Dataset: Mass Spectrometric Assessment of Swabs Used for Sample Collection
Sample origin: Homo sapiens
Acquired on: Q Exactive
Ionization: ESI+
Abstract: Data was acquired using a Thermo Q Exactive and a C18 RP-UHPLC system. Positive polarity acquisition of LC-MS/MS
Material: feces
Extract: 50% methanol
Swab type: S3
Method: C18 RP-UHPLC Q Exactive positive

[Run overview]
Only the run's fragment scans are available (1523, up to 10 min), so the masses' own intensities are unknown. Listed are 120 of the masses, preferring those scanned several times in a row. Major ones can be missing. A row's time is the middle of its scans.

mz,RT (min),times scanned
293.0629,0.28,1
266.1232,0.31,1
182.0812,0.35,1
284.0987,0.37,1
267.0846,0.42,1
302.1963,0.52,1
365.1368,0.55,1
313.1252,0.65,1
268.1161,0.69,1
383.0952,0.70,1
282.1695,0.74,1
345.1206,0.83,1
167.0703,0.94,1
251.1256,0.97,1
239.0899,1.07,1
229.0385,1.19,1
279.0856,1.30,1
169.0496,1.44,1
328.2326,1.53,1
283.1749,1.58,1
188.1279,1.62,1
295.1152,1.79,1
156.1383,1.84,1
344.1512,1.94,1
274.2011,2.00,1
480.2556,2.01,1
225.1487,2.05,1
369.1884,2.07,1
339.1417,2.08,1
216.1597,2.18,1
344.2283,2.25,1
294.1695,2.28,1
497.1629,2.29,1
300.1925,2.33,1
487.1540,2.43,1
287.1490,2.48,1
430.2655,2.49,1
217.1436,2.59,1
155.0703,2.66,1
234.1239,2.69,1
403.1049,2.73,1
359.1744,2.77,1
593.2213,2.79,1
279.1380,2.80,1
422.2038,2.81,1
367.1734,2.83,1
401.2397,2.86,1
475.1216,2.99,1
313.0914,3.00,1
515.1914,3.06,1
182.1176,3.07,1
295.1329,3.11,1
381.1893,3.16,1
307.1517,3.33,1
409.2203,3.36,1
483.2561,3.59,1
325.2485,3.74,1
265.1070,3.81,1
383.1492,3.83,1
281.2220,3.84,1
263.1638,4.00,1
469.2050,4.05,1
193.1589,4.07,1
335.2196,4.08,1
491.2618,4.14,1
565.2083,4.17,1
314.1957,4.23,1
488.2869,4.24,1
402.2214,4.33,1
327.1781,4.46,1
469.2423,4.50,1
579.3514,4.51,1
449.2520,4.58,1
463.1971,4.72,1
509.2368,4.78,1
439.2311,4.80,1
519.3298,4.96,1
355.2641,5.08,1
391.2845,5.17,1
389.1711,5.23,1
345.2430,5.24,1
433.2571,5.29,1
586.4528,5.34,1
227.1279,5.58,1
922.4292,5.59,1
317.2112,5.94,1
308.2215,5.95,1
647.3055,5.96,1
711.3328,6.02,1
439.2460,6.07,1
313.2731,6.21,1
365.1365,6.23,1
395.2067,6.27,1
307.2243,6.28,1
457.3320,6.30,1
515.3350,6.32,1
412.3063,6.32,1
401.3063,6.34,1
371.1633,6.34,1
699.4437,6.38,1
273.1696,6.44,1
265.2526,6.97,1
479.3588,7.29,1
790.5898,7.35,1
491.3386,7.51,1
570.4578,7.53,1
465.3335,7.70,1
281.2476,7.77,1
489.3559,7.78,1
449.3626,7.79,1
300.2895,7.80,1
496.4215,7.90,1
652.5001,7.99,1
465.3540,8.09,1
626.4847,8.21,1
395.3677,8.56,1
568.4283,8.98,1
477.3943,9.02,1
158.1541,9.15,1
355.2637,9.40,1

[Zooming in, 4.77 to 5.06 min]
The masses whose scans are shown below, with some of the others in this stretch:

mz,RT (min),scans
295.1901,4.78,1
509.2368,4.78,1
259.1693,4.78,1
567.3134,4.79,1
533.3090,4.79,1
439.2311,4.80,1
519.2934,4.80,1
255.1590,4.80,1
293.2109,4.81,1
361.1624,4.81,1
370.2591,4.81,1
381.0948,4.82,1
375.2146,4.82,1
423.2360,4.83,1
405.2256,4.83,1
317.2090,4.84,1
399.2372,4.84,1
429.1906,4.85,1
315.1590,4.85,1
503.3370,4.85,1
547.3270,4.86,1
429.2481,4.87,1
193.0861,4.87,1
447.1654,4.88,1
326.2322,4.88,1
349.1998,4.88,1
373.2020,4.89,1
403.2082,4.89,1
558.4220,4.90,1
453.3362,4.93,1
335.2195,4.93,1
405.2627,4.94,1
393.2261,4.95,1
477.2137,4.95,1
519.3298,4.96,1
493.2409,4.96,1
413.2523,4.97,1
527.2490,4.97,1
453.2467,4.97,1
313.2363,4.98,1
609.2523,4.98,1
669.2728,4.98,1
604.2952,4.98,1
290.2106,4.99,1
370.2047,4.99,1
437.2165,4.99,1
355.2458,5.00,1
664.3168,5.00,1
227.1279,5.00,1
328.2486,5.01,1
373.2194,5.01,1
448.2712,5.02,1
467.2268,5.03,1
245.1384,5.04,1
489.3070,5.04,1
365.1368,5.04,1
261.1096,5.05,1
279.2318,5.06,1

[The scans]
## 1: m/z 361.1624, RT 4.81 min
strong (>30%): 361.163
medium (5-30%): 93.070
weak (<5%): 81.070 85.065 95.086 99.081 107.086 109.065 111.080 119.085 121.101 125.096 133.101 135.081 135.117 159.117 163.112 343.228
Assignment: C18H26NaO6+; most likely C18H26O6 as [M+Na]+. No structure assigned. A better scan would help confirm this. Confidence 0.78.
Peak assignments:
- 361.163 = C18H26NaO6+ (precursor)
- 163.112 = C11H15O+
- 159.117 = C12H15+
- 135.117 = C10H15+
- 135.081 = C9H11O+
- 133.101 = C10H13+
- 125.096 = C8H13O+
- 121.101 = C9H13+
- 119.085 = C9H11+
- 111.080 = C7H11O+
- 109.065 = C7H9O+
- 107.086 = C8H11+
- 99.081 = C6H11O+
- 95.086 = C7H11+
- 93.070 = C7H9+
- 85.065 = C5H9O+
- 81.070 = C6H9+

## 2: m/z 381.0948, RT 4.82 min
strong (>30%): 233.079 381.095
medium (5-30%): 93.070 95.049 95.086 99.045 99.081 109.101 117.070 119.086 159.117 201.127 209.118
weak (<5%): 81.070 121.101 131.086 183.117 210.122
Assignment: Formula candidates: C14H22O10P+, score 0.63; C19H18NaO7+, score 0.33. If C14H22O10P+: peaks explained: 233.079 C6H18O7P+, 209.118 C12H17O3+, 201.127 C14H17O+, 183.117 C14H15+, 159.117 C12H15+, 131.086 C10H11+, 121.101 C9H13+, 119.086 C9H11+, 117.070 C9H9+, 109.101 C8H13+, 99.081 C6H11O+, 99.045 C5H7O2+, 95.086 C7H11+, 95.049 C6H7O+, 93.070 C7H9+, 81.070 C6H9+. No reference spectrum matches.

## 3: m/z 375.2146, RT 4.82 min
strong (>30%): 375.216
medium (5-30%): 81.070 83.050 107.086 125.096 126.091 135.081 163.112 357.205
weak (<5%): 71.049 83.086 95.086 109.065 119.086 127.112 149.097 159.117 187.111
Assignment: Neutral losses: H2O to 357.205. Low-mass fragments fit 163.112 C11H15O+, 159.117 C12H15+, 149.097 C10H13O+, 135.081 C9H11O+, 127.112 C8H15O+, 126.091 C7H12NO+, 125.096 C8H13O+, 119.086 C9H11+, 109.065 C7H9O+, 107.086 C8H11+, 95.086 C7H11+, 83.086 C6H11+, 83.050 C5H7O+, 81.070 C6H9+, 71.049 C4H7O+. No formula scored well. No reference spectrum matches.

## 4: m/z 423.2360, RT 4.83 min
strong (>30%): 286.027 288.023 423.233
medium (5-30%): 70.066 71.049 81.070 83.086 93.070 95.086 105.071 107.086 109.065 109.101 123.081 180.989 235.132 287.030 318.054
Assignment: Low-mass fragments fit 123.081 C8H11O+, 109.101 C8H13+, 109.065 C7H9O+, 107.086 C8H11+, 105.071 C8H9+, 95.086 C7H11+, 93.070 C7H9+, 83.086 C6H11+, 81.070 C6H9+, 71.049 C4H7O+, 70.066 C4H8N+. Commonly read as 70.066 (proline immonium), though other structures fit. No formula scored well. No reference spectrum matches.

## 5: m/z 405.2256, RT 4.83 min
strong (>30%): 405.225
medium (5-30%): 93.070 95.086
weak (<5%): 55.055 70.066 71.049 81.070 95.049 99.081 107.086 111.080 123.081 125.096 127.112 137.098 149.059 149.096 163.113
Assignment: Low-mass fragments fit 127.112 C8H15O+, 123.081 C8H11O+, 111.080 C7H11O+, 107.086 C8H11+, 99.081 C6H11O+, 95.086 C7H11+, 95.049 C6H7O+, 93.070 C7H9+, 81.070 C6H9+, 71.049 C4H7O+, 70.066 C4H8N+, 55.055 C4H7+. Commonly read as 70.066 (proline immonium), though other structures fit. No formula scored well. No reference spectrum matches.

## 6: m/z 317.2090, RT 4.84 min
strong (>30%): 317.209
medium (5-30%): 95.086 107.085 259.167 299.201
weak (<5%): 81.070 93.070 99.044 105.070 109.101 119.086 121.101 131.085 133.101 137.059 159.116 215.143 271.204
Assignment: Neutral losses: CH2O2 to 271.204. Low-mass fragments fit 133.101 C10H13+, 131.085 C10H11+, 121.101 C9H13+, 119.086 C9H11+, 109.101 C8H13+, 107.085 C8H11+, 105.070 C8H9+, 99.044 C5H7O2+, 95.086 C7H11+, 93.070 C7H9+, 81.070 C6H9+. No formula scored well. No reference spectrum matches.

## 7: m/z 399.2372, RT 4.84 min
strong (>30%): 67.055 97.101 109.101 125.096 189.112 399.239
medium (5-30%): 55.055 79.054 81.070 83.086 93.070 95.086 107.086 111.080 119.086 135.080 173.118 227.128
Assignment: C21H35O7+; most likely C21H34O7 as [M+H]+. No structure assigned. Confidence 0.72.
Peak assignments:
- 399.239 = C21H35O7+ (precursor)
- 227.128 = C12H19O4+
- 189.112 = C9H17O4+
- 173.118 = C9H17O3+
- 135.080 = C9H11O+
- 125.096 = C8H13O+
- 119.086 = C9H11+
- 111.080 = C7H11O+
- 109.101 = C8H13+
- 107.086 = C8H11+
- 97.101 = C7H13+
- 95.086 = C7H11+
- 93.070 = C7H9+
- 83.086 = C6H11+
- 81.070 = C6H9+
- 79.054 = C6H7+
- 67.055 = C5H7+
- 55.055 = C4H7+

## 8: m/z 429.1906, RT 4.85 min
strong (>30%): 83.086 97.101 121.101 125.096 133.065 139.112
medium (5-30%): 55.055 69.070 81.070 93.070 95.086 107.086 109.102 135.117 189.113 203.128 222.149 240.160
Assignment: Formula candidates: C24H29O7+, score 0.88. If C24H29O7+: assigned product ions: 203.128 C10H19O4+, 189.113 C9H17O4+, 139.112 C9H15O+, 135.117 C10H15+, 133.065 C9H9O+, 125.096 C8H13O+, 121.101 C9H13+, 109.102 C8H13+, 107.086 C8H11+, 97.101 C7H13+, 95.086 C7H11+, 93.070 C7H9+, 83.086 C6H11+, 81.070 C6H9+, 69.070 C5H9+, 55.055 C4H7+. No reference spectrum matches.

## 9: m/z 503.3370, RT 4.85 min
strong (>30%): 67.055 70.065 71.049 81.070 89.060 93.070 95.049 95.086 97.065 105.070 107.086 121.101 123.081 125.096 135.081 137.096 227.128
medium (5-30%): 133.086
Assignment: Low-mass fragments fit 137.096 C9H13O+, 135.081 C9H11O+, 125.096 C8H13O+, 123.081 C8H11O+, 121.101 C9H13+, 107.086 C8H11+, 105.070 C8H9+, 97.065 C6H9O+, 95.086 C7H11+, 95.049 C6H7O+, 93.070 C7H9+, 89.060 C4H9O2+, 81.070 C6H9+, 71.049 C4H7O+, 70.065 C4H8N+, 67.055 C5H7+. Commonly read as 89.060 (polyethylene glycol unit), 70.065 (proline immonium), though other structures fit. No formula scored well. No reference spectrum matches.

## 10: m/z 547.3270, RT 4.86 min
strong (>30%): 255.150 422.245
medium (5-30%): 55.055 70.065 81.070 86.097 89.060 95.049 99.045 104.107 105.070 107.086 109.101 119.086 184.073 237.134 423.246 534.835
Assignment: C32H43N4O4+; most likely C32H42N4O4 as [M+H]+. No structure assigned. A better scan would help confirm this. Confidence 0.72.
Peak assignments:
- 422.245 = C25H32N3O3+
- 255.150 = C16H19N2O+
- 237.134 = C11H17N4O2+
- 119.086 = C9H11+
- 109.101 = C8H13+
- 107.086 = C8H11+
- 105.070 = C8H9+
- 104.107 = C5H14NO+
- 99.045 = C5H7O2+
- 95.049 = C6H7O+
- 86.097 = C5H12N+
- 81.070 = C6H9+
- 70.065 = C4H8N+
- 55.055 = C4H7+

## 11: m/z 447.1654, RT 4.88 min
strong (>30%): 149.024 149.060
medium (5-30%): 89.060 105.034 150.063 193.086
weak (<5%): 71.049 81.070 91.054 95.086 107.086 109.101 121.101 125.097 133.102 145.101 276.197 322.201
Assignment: Ion formula probably C23H27O9+. Confidence 0.60.
Peak assignments:
- 193.086 = C11H13O3+
- 149.060 = C9H9O2+
- 149.024 = C8H5O3+
- 105.034 = C7H5O+
- 89.060 = C4H9O2+

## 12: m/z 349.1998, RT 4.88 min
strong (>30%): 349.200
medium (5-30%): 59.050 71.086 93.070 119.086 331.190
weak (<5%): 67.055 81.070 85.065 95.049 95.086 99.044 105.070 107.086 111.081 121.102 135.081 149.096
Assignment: Neutral losses: H2O to 331.190. Low-mass fragments fit 135.081 C9H11O+, 121.102 C9H13+, 119.086 C9H11+, 111.081 C7H11O+, 107.086 C8H11+, 105.070 C8H9+, 99.044 C5H7O2+, 95.086 C7H11+, 95.049 C6H7O+, 93.070 C7H9+, 85.065 C5H9O+, 81.070 C6H9+, 71.086 C5H11+, 67.055 C5H7+, 59.050 C3H7O+. No formula scored well. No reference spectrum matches.

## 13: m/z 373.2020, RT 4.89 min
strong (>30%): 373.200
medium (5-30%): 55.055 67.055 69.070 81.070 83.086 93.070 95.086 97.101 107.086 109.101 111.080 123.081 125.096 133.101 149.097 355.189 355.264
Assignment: Ion formula probably C22H29O5+. Confidence 0.59.
Peak assignments:
- 373.200 = C22H29O5+ (precursor)
- 149.097 = C10H13O+
- 133.101 = C10H13+
- 125.096 = C8H13O+
- 123.081 = C8H11O+
- 111.080 = C7H11O+
- 109.101 = C8H13+
- 107.086 = C8H11+
- 97.101 = C7H13+
- 95.086 = C7H11+
- 93.070 = C7H9+
- 83.086 = C6H11+
- 81.070 = C6H9+
- 69.070 = C5H9+
- 67.055 = C5H7+
- 55.055 = C4H7+

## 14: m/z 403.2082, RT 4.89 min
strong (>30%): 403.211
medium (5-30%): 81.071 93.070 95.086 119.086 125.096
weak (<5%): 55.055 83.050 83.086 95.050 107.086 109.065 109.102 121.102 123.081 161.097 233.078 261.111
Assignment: Ion formula probably C21H32NaO6+. A better scan would help confirm this. Confidence 0.79.
Peak assignments:
- 403.211 = C21H32NaO6+ (precursor)
- 261.111 = C15H17O4+
- 233.078 = C11H14NaO4+
- 161.097 = C11H13O+
- 125.096 = C8H13O+
- 123.081 = C8H11O+
- 121.102 = C9H13+
- 119.086 = C9H11+
- 109.102 = C8H13+
- 109.065 = C7H9O+
- 107.086 = C8H11+
- 95.086 = C7H11+
- 95.050 = C6H7O+
- 93.070 = C7H9+
- 83.086 = C6H11+
- 83.050 = C5H7O+
- 81.071 = C6H9+
- 55.055 = C4H7+

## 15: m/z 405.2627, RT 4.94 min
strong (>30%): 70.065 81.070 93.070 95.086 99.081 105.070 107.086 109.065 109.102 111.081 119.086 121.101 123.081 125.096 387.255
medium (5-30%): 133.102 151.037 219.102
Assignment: Low-mass fragments fit 133.102 C10H13+, 125.096 C8H13O+, 123.081 C8H11O+, 121.101 C9H13+, 119.086 C9H11+, 111.081 C7H11O+, 109.102 C8H13+, 109.065 C7H9O+, 107.086 C8H11+, 105.070 C8H9+, 99.081 C6H11O+, 95.086 C7H11+, 93.070 C7H9+, 81.070 C6H9+, 70.065 C4H8N+. Commonly read as 70.065 (proline immonium), though other structures fit. No formula scored well. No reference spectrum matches.

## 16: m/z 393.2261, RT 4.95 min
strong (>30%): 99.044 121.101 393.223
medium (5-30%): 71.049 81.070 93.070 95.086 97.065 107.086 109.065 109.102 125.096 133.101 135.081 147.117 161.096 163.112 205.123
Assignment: Ion formula probably C20H34NaO6+. Confidence 0.63.
Peak assignments:
- 393.223 = C20H34NaO6+ (precursor)
- 205.123 = C13H17O2+
- 163.112 = C11H15O+
- 161.096 = C11H13O+
- 147.117 = C11H15+
- 135.081 = C9H11O+
- 133.101 = C10H13+
- 125.096 = C8H13O+
- 121.101 = C9H13+
- 109.102 = C8H13+
- 109.065 = C7H9O+
- 107.086 = C8H11+
- 99.044 = C5H7O2+
- 97.065 = C6H9O+
- 95.086 = C7H11+
- 93.070 = C7H9+
- 81.070 = C6H9+
- 71.049 = C4H7O+

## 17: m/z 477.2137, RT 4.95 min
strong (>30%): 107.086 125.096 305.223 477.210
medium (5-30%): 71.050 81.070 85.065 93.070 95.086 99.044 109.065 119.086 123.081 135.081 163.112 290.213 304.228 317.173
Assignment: Low-mass fragments fit 163.112 C11H15O+, 135.081 C9H11O+, 125.096 C8H13O+, 123.081 C8H11O+, 119.086 C9H11+, 109.065 C7H9O+, 107.086 C8H11+, 99.044 C5H7O2+, 95.086 C7H11+, 93.070 C7H9+, 85.065 C5H9O+, 81.070 C6H9+, 71.050 C4H7O+. No formula scored well. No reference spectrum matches.

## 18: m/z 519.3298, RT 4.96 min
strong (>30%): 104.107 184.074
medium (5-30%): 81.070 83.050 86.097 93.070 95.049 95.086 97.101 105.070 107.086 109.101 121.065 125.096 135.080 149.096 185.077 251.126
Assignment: Low-mass fragments fit 149.096 C10H13O+, 125.096 C8H13O+, 121.065 C8H9O+, 109.101 C8H13+, 107.086 C8H11+, 105.070 C8H9+, 104.107 C5H14NO+, 97.101 C7H13+, 95.086 C7H11+, 95.049 C6H7O+, 93.070 C7H9+, 86.097 C5H12N+, 83.050 C5H7O+, 81.070 C6H9+. Commonly read as 104.107 (choline), though other structures fit. No formula scored well. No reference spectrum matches.

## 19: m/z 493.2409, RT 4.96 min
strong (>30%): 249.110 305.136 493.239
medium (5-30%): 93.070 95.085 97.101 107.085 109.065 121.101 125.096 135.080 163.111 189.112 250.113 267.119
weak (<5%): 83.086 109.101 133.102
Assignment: C24H38NaO9+; most likely C24H38O9 as [M+Na]+. No structure assigned. Confidence 0.84.
Peak assignments:
- 493.239 = C24H38NaO9+ (precursor)
- 305.136 = C15H22NaO5+
- 249.110 = C12H18NaO4+
- 189.112 = C9H17O4+
- 163.111 = C11H15O+
- 135.080 = C9H11O+
- 133.102 = C10H13+
- 125.096 = C8H13O+
- 121.101 = C9H13+
- 109.101 = C8H13+
- 109.065 = C7H9O+
- 107.085 = C8H11+
- 97.101 = C7H13+
- 95.085 = C7H11+
- 93.070 = C7H9+
- 83.086 = C6H11+

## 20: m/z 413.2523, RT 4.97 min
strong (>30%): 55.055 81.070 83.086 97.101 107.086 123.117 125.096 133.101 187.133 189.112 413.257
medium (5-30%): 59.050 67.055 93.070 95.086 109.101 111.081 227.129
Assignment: Ion formula probably C22H37O7+. Confidence 0.56.
Peak assignments:
- 413.257 = C22H37O7+ (precursor)
- 227.129 = C12H19O4+
- 189.112 = C9H17O4+
- 187.133 = C10H19O3+
- 133.101 = C10H13+
- 125.096 = C8H13O+
- 123.117 = C9H15+
- 111.081 = C7H11O+
- 109.101 = C8H13+
- 107.086 = C8H11+
- 97.101 = C7H13+
- 95.086 = C7H11+
- 93.070 = C7H9+
- 83.086 = C6H11+
- 81.070 = C6H9+
- 67.055 = C5H7+
- 59.050 = C3H7O+
- 55.055 = C4H7+

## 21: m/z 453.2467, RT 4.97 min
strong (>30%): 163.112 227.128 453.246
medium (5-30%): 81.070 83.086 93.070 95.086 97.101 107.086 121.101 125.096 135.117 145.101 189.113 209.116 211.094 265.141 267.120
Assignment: Appears at about the same time as scan 19, and together they fit one molecule, C24H38O9, as [M+Na]+ there and [M+H-H2O]+ here. From this scan alone: Possibly a dimer of the ion at 227.128. Low-mass fragments fit 163.112 C11H15O+, 145.101 C11H13+, 135.117 C10H15+, 125.096 C8H13O+, 121.101 C9H13+, 107.086 C8H11+, 97.101 C7H13+, 95.086 C7H11+, 93.070 C7H9+, 83.086 C6H11+, 81.070 C6H9+. No formula scored well. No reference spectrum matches.

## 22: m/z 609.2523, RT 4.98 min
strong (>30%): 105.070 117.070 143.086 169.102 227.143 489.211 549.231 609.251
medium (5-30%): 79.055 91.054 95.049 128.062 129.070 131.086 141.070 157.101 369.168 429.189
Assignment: C28H42NaO13+; most likely C28H42O13 as [M+Na]+. No structure assigned. Confidence 0.85.
Peak assignments:
- 609.251 = C28H42NaO13+ (precursor)
- 549.231 = C26H38NaO11+ (loss of C2H4O2)
- 429.189 = C22H30NaO7+
- 369.168 = C20H26NaO5+
- 227.143 = C16H19O+
- 169.102 = C13H13+
- 157.101 = C12H13+
- 143.086 = C11H11+
- 141.070 = C11H9+
- 131.086 = C10H11+
- 129.070 = C10H9+
- 128.062 = C10H8+•
- 117.070 = C9H9+
- 105.070 = C8H9+
- 95.049 = C6H7O+
- 91.054 = C7H7+
- 79.055 = C6H7+

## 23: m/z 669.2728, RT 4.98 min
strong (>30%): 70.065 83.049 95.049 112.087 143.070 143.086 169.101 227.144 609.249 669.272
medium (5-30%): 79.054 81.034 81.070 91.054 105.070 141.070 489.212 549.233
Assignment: Neutral losses: C6H12O6 to 489.212. Low-mass fragments fit 169.101 C13H13+, 143.086 C11H11+, 143.070 C7H11O3+, 141.070 C11H9+, 112.087 C5H10N3+, 105.070 C8H9+, 95.049 C6H7O+, 91.054 C7H7+, 83.049 C5H7O+, 81.070 C6H9+, 81.034 C5H5O+, 79.054 C6H7+, 70.065 C4H8N+. Commonly read as 91.054 (benzyl or tropylium), 70.065 (proline immonium), though other structures fit. No formula scored well. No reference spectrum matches.

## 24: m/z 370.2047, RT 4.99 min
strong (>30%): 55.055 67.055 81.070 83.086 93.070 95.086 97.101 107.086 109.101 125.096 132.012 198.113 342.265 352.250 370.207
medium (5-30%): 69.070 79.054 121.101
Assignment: Ion formula probably C19H32NO4S+. A better scan would help confirm this. Confidence 0.81.
Peak assignments:
- 370.207 = C19H32NO4S+ (precursor)
- 198.113 = C10H16NO3+
- 132.012 = C4H6NO2S+
- 125.096 = C8H13O+
- 121.101 = C9H13+
- 109.101 = C8H13+
- 107.086 = C8H11+
- 97.101 = C7H13+
- 95.086 = C7H11+
- 93.070 = C7H9+
- 83.086 = C6H11+
- 81.070 = C6H9+
- 79.054 = C6H7+
- 69.070 = C5H9+
- 67.055 = C5H7+
- 55.055 = C4H7+

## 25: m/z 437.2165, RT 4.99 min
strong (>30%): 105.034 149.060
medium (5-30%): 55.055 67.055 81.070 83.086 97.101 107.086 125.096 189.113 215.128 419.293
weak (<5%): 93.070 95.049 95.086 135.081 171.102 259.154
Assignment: Ion formula probably C23H33O8+. Confidence 0.63.
Peak assignments:
- 259.154 = C13H23O5+
- 215.128 = C11H19O4+
- 189.113 = C9H17O4+
- 171.102 = C9H15O3+
- 149.060 = C9H9O2+
- 135.081 = C9H11O+
- 125.096 = C8H13O+
- 107.086 = C8H11+
- 105.034 = C7H5O+
- 97.101 = C7H13+
- 95.086 = C7H11+
- 95.049 = C6H7O+
- 93.070 = C7H9+
- 83.086 = C6H11+
- 81.070 = C6H9+
- 67.055 = C5H7+
- 55.055 = C4H7+

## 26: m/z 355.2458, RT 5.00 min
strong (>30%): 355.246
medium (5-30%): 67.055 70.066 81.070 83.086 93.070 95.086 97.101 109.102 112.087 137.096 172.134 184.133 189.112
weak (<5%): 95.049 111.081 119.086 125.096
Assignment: Low-mass fragments fit 137.096 C9H13O+, 125.096 C8H13O+, 119.086 C9H11+, 112.087 C5H10N3+, 111.081 C7H11O+, 109.102 C8H13+, 97.101 C7H13+, 95.086 C7H11+, 95.049 C6H7O+, 93.070 C7H9+, 83.086 C6H11+, 81.070 C6H9+, 70.066 C4H8N+, 67.055 C5H7+. Commonly read as 70.066 (proline immonium), though other structures fit. Formula candidates: C16H31N6O3+, score 0.08. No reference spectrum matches.

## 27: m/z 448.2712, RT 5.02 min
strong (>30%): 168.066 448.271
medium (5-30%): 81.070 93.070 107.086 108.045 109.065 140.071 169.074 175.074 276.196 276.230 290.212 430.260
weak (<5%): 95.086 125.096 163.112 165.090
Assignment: Neutral losses: H2O to 430.260. Formula candidates: C25H38NO6+, score 0.72. If right, neutral C25H37NO6, [M+H]+. If C25H38NO6+: assigned product ions: 430.260 C25H36NO5+, 290.212 C18H28NO2+, 276.196 C17H26NO2+, 168.066 C8H10NO3+, 163.112 C11H15O+, 140.071 C7H10NO2+, 125.096 C8H13O+, 109.065 C7H9O+, 108.045 C6H6NO+, 107.086 C8H11+, 95.086 C7H11+, 93.070 C7H9+, 81.070 C6H9+. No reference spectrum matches.

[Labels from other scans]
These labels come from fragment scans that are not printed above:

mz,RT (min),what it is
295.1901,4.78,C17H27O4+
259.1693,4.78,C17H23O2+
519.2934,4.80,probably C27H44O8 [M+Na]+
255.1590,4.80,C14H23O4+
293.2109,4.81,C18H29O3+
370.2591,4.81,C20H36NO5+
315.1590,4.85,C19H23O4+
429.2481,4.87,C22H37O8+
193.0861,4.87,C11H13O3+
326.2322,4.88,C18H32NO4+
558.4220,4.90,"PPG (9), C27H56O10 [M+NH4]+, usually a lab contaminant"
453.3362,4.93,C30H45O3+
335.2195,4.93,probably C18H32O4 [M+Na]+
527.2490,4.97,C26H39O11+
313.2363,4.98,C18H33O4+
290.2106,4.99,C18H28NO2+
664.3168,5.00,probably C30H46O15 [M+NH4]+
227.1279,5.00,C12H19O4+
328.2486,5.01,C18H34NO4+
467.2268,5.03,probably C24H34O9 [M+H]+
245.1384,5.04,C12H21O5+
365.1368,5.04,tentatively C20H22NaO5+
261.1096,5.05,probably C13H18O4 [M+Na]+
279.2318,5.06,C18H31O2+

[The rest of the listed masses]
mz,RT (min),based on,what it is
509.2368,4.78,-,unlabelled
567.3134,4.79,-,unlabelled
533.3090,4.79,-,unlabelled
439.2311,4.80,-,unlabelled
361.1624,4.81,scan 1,probably C18H26O6 [M+Na]+
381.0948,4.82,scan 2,unlabelled
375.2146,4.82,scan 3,unlabelled
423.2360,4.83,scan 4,unlabelled
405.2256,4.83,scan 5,unlabelled
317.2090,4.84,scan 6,unlabelled
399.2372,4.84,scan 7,probably C21H34O7 [M+H]+
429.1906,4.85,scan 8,unlabelled
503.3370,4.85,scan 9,unlabelled
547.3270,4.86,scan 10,probably C32H42N4O4 [M+H]+
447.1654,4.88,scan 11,tentatively C23H27O9+
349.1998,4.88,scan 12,unlabelled
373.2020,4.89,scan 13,tentatively C22H29O5+
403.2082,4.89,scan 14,tentatively C21H32NaO6+
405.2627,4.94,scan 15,unlabelled
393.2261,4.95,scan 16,tentatively C20H34NaO6+
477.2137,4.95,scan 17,unlabelled
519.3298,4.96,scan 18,unlabelled
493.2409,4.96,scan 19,probably C24H38O9 [M+Na]+
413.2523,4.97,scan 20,tentatively C22H37O7+
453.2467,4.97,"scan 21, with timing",probably [M+H-H2O]+ of the molecule that gives 493.2409 (C24H38O9)
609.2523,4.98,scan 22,probably C28H42O13 [M+Na]+
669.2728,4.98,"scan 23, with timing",probably [M+Na]+ of the molecule that gives 664.3168 (C30H46O15)
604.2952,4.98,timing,probably [M+NH4]+ of the molecule that gives 609.2523 (C28H42O13)
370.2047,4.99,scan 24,tentatively C19H32NO4S+
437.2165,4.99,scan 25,tentatively C23H33O8+
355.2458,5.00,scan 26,unlabelled
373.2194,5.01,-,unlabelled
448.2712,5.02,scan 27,unlabelled
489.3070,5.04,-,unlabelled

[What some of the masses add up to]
- At 4.96 min, 2 masses probably come from one molecule, C24H38O9: 493.2409 [M+Na]+ and 453.2467 [M+H-H2O]+.
- At 4.98 min, 2 masses probably come from one molecule, C28H42O13: 609.2523 [M+Na]+ and 604.2952 [M+NH4]+.
- At 5.00 min, 2 masses probably come from one molecule, C30H46O15: 664.3168 [M+NH4]+ and 669.2728 [M+Na]+.